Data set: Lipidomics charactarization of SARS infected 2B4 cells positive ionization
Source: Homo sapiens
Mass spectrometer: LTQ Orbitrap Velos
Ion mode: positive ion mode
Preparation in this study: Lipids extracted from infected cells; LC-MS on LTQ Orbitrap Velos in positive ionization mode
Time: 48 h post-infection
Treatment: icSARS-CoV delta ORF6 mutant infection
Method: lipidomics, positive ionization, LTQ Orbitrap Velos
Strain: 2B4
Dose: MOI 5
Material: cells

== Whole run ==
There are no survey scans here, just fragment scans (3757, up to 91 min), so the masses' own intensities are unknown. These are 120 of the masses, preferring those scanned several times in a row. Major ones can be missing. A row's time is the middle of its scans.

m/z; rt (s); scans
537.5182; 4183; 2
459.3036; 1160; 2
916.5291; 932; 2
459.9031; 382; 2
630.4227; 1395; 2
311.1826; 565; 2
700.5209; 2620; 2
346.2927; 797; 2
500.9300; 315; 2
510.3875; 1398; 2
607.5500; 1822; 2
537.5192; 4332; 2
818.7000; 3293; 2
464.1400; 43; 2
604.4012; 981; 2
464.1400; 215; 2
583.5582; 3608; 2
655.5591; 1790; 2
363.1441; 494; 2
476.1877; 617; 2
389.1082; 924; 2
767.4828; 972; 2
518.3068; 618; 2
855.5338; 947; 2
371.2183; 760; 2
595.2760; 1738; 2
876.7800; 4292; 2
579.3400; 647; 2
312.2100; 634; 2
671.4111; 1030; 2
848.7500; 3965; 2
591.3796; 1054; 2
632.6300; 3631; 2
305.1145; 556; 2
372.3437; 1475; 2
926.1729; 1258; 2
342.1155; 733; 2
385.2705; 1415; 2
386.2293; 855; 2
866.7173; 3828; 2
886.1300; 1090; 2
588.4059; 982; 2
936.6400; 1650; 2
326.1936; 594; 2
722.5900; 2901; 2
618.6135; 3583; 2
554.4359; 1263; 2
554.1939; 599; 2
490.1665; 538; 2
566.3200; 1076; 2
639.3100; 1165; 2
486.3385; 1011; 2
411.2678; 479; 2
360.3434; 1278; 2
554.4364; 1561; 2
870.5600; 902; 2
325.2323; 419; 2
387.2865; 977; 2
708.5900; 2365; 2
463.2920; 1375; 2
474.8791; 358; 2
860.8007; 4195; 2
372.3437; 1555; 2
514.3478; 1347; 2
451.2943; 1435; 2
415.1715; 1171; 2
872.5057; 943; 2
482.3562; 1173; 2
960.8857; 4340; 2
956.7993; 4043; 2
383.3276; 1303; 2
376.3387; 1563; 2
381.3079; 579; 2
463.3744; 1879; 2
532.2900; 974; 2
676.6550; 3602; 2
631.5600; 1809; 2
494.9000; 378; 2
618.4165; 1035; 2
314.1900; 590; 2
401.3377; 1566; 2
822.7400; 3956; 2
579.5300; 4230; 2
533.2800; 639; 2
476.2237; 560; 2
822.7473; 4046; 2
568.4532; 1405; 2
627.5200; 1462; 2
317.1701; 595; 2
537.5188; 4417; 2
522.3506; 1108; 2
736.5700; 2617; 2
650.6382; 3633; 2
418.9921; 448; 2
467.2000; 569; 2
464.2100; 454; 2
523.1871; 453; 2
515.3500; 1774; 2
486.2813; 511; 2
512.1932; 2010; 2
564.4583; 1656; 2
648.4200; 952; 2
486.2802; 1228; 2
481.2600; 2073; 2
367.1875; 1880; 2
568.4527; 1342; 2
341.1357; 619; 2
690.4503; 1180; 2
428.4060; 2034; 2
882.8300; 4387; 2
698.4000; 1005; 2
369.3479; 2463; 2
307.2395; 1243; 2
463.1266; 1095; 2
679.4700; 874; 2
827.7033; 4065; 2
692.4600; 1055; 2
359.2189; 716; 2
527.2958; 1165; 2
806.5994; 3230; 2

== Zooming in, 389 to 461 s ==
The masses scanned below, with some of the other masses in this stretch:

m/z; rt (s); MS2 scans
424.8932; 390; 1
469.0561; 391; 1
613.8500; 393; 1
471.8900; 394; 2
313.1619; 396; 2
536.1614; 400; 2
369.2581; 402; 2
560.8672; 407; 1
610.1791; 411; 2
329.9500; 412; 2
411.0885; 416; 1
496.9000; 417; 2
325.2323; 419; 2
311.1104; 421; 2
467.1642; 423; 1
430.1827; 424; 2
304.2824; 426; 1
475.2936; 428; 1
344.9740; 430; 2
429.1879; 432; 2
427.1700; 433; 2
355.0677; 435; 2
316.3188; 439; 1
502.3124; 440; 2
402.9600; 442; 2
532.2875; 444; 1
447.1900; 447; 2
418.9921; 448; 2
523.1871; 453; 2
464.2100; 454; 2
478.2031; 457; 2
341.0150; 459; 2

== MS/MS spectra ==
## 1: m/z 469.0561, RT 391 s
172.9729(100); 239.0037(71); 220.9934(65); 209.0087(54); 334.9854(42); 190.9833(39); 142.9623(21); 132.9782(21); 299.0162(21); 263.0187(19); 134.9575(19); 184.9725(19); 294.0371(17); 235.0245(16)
Likely metal adduct ion. Estimated probability 0.51.

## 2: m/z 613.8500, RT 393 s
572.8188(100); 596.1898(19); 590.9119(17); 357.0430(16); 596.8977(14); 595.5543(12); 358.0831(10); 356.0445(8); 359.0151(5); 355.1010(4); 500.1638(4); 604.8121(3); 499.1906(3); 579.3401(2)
Likely inorganic or metal-containing ion. A better scan would help confirm this. Estimated probability 0.73.

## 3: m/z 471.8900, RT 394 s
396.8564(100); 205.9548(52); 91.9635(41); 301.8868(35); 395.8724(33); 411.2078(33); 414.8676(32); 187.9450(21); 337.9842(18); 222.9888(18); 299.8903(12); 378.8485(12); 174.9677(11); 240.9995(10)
Likely inorganic or metal-containing ion. Estimated probability 0.80.

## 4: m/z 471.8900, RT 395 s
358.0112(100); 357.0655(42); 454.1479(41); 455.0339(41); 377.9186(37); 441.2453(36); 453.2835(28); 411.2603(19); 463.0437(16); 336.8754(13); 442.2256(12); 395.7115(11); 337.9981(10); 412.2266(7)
Likely inorganic or metal-containing ion. A better scan would help confirm this. Estimated probability 0.77.

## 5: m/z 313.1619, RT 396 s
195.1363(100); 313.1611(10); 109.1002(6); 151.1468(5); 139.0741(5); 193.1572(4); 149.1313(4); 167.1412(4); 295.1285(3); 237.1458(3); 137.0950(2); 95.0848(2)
Ion formula probably C16H25O6+. Estimated probability 0.69.
Peak formulas, by exact mass:
- 109.1002: C8H13+
- 139.0741: C8H11O2+
- 149.1313: C11H17+
- 151.1468: C11H19+
- 193.1572: C13H21O+
- 195.1363: C12H19O2+
- 313.1611: C16H25O6+ precursor

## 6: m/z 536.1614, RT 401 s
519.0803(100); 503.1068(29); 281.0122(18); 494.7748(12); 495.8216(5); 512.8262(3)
Likely siloxane background ion. A better scan would help confirm this. Estimated probability 0.93.

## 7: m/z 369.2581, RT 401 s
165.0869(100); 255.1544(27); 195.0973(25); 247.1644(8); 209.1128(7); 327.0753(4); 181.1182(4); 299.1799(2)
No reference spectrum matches. Candidate ion formulas, none certain: C19H38NaO5+, score 0.15.

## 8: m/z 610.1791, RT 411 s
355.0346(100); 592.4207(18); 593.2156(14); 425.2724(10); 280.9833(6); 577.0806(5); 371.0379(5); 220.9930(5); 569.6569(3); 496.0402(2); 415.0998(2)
Likely siloxane background ion. A better scan would help confirm this. Estimated probability 0.93.

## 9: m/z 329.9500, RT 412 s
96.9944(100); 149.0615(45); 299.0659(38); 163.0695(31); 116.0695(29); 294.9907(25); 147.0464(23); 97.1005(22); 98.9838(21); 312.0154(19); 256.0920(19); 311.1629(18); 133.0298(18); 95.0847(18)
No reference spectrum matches. No formula scored well. Low-mass fragments fit 116.0695 C5H10NO2+, 97.1005 C7H13+, 95.0847 C7H11+.

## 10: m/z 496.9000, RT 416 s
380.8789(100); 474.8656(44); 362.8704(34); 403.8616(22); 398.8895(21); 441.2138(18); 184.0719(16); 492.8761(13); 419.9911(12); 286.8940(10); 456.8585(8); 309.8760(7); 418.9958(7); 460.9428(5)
Likely inorganic or metal-containing ion. Estimated probability 0.80.

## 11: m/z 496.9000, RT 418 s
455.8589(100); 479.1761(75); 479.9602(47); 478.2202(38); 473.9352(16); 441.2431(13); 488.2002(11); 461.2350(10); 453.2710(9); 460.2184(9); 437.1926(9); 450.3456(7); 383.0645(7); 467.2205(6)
Likely inorganic or metal-containing ion. A better scan would help confirm this. Estimated probability 0.78.

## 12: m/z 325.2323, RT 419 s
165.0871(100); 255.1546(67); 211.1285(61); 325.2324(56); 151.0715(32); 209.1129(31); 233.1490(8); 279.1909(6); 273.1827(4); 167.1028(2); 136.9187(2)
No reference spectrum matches. Candidate ion formulas, none certain: C17H34NaO4+, score 0.17.

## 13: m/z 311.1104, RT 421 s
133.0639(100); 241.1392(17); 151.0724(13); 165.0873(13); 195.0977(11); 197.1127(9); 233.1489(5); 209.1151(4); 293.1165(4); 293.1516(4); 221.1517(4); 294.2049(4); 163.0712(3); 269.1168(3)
Ion formula probably C16H15N4O3+. A better scan would help confirm this. Estimated probability 0.72.
Peak formulas, by exact mass:
- 133.0639: C9H9O+
- 151.0724: C7H9N3O+•

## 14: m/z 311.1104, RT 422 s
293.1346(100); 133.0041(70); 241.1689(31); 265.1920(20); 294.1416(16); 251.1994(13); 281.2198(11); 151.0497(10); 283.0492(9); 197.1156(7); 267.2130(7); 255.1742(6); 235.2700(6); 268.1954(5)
Ion formula probably C16H15N4O3+. A better scan would help confirm this. Much of the strong signal is not assigned to this ion.

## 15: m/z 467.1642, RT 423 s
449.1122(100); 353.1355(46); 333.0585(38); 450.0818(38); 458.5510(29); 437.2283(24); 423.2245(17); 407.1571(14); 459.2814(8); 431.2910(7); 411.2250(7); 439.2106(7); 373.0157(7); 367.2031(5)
Ion formula probably C24H28NaO8+. Much of the strong signal is not assigned to this ion.

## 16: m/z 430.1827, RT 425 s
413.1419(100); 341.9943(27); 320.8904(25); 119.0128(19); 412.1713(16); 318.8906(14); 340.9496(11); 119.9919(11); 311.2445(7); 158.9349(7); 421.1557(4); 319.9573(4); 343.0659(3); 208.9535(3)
Ion formula probably C23H28NO7+. Much of the strong signal is not assigned to this ion.

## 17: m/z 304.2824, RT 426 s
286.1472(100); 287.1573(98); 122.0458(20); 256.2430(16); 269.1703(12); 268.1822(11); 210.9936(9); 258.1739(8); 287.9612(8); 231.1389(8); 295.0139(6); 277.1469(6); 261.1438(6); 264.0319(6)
Ion formula C17H38NO3+; adduct and structure open. A better scan would help confirm this. Much of the strong signal is not assigned to this ion.

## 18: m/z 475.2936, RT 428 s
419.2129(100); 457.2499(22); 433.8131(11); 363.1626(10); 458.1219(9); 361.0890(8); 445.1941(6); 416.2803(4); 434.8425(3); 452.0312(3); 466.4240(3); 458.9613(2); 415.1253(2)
Ion formula probably C28H44O4P+. A better scan would help confirm this. Much of the strong signal is not assigned to this ion.

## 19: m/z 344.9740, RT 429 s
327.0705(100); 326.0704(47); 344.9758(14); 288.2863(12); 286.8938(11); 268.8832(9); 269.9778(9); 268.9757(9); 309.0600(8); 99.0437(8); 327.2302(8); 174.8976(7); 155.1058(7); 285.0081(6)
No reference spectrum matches. No formula scored well. Low-mass fragments fit 99.0437 C5H7O2+.

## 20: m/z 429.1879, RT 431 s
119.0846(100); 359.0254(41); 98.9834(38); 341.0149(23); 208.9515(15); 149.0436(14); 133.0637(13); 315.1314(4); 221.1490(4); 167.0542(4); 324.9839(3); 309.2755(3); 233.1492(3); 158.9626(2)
Likely metal adduct ion. Estimated probability 0.97.

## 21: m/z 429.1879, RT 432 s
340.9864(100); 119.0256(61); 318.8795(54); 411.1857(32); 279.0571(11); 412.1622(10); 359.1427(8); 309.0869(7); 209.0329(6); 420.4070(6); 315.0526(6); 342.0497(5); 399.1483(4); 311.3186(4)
Likely metal adduct ion. A better scan would help confirm this. Estimated probability 0.95.

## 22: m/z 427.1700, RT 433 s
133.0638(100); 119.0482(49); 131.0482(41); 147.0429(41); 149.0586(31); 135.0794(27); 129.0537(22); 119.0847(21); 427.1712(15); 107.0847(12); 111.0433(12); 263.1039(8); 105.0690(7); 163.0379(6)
Ion formula probably C22H28NaO7+. A better scan would help confirm this. Estimated probability 0.65.
Peak formulas, by exact mass:
- 105.0690: C8H9+
- 107.0847: C8H11+
- 111.0433: C6H7O2+
- 119.0482: C8H7O+
- 119.0847: C9H11+
- 129.0537: C6H9O3+
- 131.0482: C9H7O+
- 133.0638: C9H9O+
- 135.0794: C9H11O+
- 147.0429: C9H7O2+
- 149.0586: C9H9O2+
- 163.0379: C9H7O3+
- 427.1712: C22H28NaO7+ precursor

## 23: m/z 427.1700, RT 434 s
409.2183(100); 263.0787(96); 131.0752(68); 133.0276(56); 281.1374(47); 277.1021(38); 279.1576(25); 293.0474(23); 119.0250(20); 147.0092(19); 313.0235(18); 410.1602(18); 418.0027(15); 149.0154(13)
Ion formula probably C22H28NaO7+. A better scan would help confirm this. Much of the strong signal is not assigned to this ion.

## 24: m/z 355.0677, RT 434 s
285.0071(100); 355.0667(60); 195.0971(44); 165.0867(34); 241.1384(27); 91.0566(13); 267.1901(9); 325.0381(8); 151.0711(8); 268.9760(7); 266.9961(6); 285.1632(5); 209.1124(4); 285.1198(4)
Likely siloxane background ion. Estimated probability 0.95.

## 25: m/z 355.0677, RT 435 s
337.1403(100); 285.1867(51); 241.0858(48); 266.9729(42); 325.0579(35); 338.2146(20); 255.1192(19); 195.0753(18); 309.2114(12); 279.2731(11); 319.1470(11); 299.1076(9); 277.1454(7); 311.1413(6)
Likely siloxane background ion. A better scan would help confirm this. Estimated probability 0.93.

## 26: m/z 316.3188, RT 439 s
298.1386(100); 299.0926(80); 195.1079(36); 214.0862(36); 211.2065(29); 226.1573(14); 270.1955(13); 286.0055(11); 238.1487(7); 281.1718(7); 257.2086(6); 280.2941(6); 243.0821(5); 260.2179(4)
Ion formula probably C19H42NO2+. Much of the strong signal is not assigned to this ion.

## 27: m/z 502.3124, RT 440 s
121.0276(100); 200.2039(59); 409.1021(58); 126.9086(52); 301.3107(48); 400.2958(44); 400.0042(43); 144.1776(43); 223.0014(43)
Ion formula probably C29H44NO6+. A better scan would help confirm this.

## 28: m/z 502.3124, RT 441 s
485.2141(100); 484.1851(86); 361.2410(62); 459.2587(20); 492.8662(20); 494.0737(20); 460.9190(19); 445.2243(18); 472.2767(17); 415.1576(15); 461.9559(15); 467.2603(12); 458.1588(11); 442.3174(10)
Ion formula probably C29H44NO6+. A better scan would help confirm this. Much of the strong signal is not assigned to this ion.

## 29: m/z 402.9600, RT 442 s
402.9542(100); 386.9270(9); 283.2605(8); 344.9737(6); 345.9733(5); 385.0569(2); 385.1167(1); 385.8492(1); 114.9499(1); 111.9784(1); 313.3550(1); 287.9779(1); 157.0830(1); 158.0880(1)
Likely inorganic or metal-containing ion. A better scan would help confirm this. Estimated probability 0.78.

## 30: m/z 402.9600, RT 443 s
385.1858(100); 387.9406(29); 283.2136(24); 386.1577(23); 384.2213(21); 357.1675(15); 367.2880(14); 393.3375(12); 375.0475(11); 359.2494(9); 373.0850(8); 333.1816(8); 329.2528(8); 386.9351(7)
Likely inorganic or metal-containing ion. A better scan would help confirm this. Estimated probability 0.78.

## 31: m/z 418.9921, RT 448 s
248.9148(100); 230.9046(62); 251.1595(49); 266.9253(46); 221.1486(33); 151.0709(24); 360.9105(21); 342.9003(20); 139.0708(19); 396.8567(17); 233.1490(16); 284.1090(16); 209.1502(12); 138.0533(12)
Likely inorganic or metal-containing ion. Estimated probability 0.80.

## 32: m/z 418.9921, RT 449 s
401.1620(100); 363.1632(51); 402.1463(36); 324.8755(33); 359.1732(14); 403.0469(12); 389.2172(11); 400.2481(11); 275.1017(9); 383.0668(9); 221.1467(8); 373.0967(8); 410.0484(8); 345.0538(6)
Likely inorganic or metal-containing ion. A better scan would help confirm this. Estimated probability 0.78.

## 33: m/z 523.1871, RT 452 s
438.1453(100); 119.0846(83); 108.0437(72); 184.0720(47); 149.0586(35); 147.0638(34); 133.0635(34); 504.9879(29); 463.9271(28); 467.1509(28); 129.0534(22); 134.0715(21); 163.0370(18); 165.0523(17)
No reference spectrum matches. No formula scored well. Low-mass fragments fit 119.0846 C9H11+, 108.0437 C6H6NO+.

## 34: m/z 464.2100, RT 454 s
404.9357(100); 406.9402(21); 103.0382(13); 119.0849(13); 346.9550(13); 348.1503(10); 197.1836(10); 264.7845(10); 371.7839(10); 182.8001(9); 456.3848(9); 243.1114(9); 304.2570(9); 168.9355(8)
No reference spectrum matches. No formula scored well. Low-mass fragments fit 119.0849 C9H11+, 103.0382 C4H7O3+.

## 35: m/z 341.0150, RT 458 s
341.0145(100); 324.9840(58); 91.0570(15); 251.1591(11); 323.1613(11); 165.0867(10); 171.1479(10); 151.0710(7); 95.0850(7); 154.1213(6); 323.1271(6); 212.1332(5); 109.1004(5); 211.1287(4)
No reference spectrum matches. No formula scored well. Low-mass fragments fit 109.1004 C8H13+, 95.0850 C7H11+.

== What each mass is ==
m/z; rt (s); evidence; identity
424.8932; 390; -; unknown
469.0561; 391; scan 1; probably a metal adduct ion
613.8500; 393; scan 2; probably an inorganic or metal-containing ion
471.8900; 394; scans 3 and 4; probably an inorganic or metal-containing ion
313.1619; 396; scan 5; tentatively C16H25O6+
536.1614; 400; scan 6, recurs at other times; probably a siloxane background ion (perhaps background, or a peak's tail)
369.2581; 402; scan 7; unknown
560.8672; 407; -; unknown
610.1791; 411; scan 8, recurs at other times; probably a siloxane background ion (perhaps background, or a peak's tail)
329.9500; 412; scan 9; unknown
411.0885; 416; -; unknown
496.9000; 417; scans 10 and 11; probably an inorganic or metal-containing ion
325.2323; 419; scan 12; unknown
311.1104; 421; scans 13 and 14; tentatively C16H15N4O3+
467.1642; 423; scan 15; tentatively C24H28NaO8+ (the spectrum may be mixed)
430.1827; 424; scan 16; tentatively C23H28NO7+ (the spectrum may be mixed)
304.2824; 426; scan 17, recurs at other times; probably C17H38NO3+ (the spectrum may be mixed) (perhaps background, or a peak's tail)
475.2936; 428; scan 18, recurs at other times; tentatively C28H44O4P+ (the spectrum may be mixed) (perhaps background, or a peak's tail)
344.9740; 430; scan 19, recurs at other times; unknown (perhaps background, or a peak's tail)
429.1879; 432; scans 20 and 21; probably a metal adduct ion
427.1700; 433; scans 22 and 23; tentatively C22H28NaO7+
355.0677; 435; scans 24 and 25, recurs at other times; probably a siloxane background ion (perhaps background, or a peak's tail)
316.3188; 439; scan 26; tentatively C19H42NO2+ (the spectrum may be mixed)
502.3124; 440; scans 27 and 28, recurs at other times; tentatively C29H44NO6+ (perhaps background, or a peak's tail)
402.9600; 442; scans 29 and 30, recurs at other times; probably an inorganic or metal-containing ion (perhaps background, or a peak's tail)
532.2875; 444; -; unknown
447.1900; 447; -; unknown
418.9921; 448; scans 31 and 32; probably an inorganic or metal-containing ion
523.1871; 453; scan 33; unknown
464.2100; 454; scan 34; unknown
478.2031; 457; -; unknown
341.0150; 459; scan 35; unknown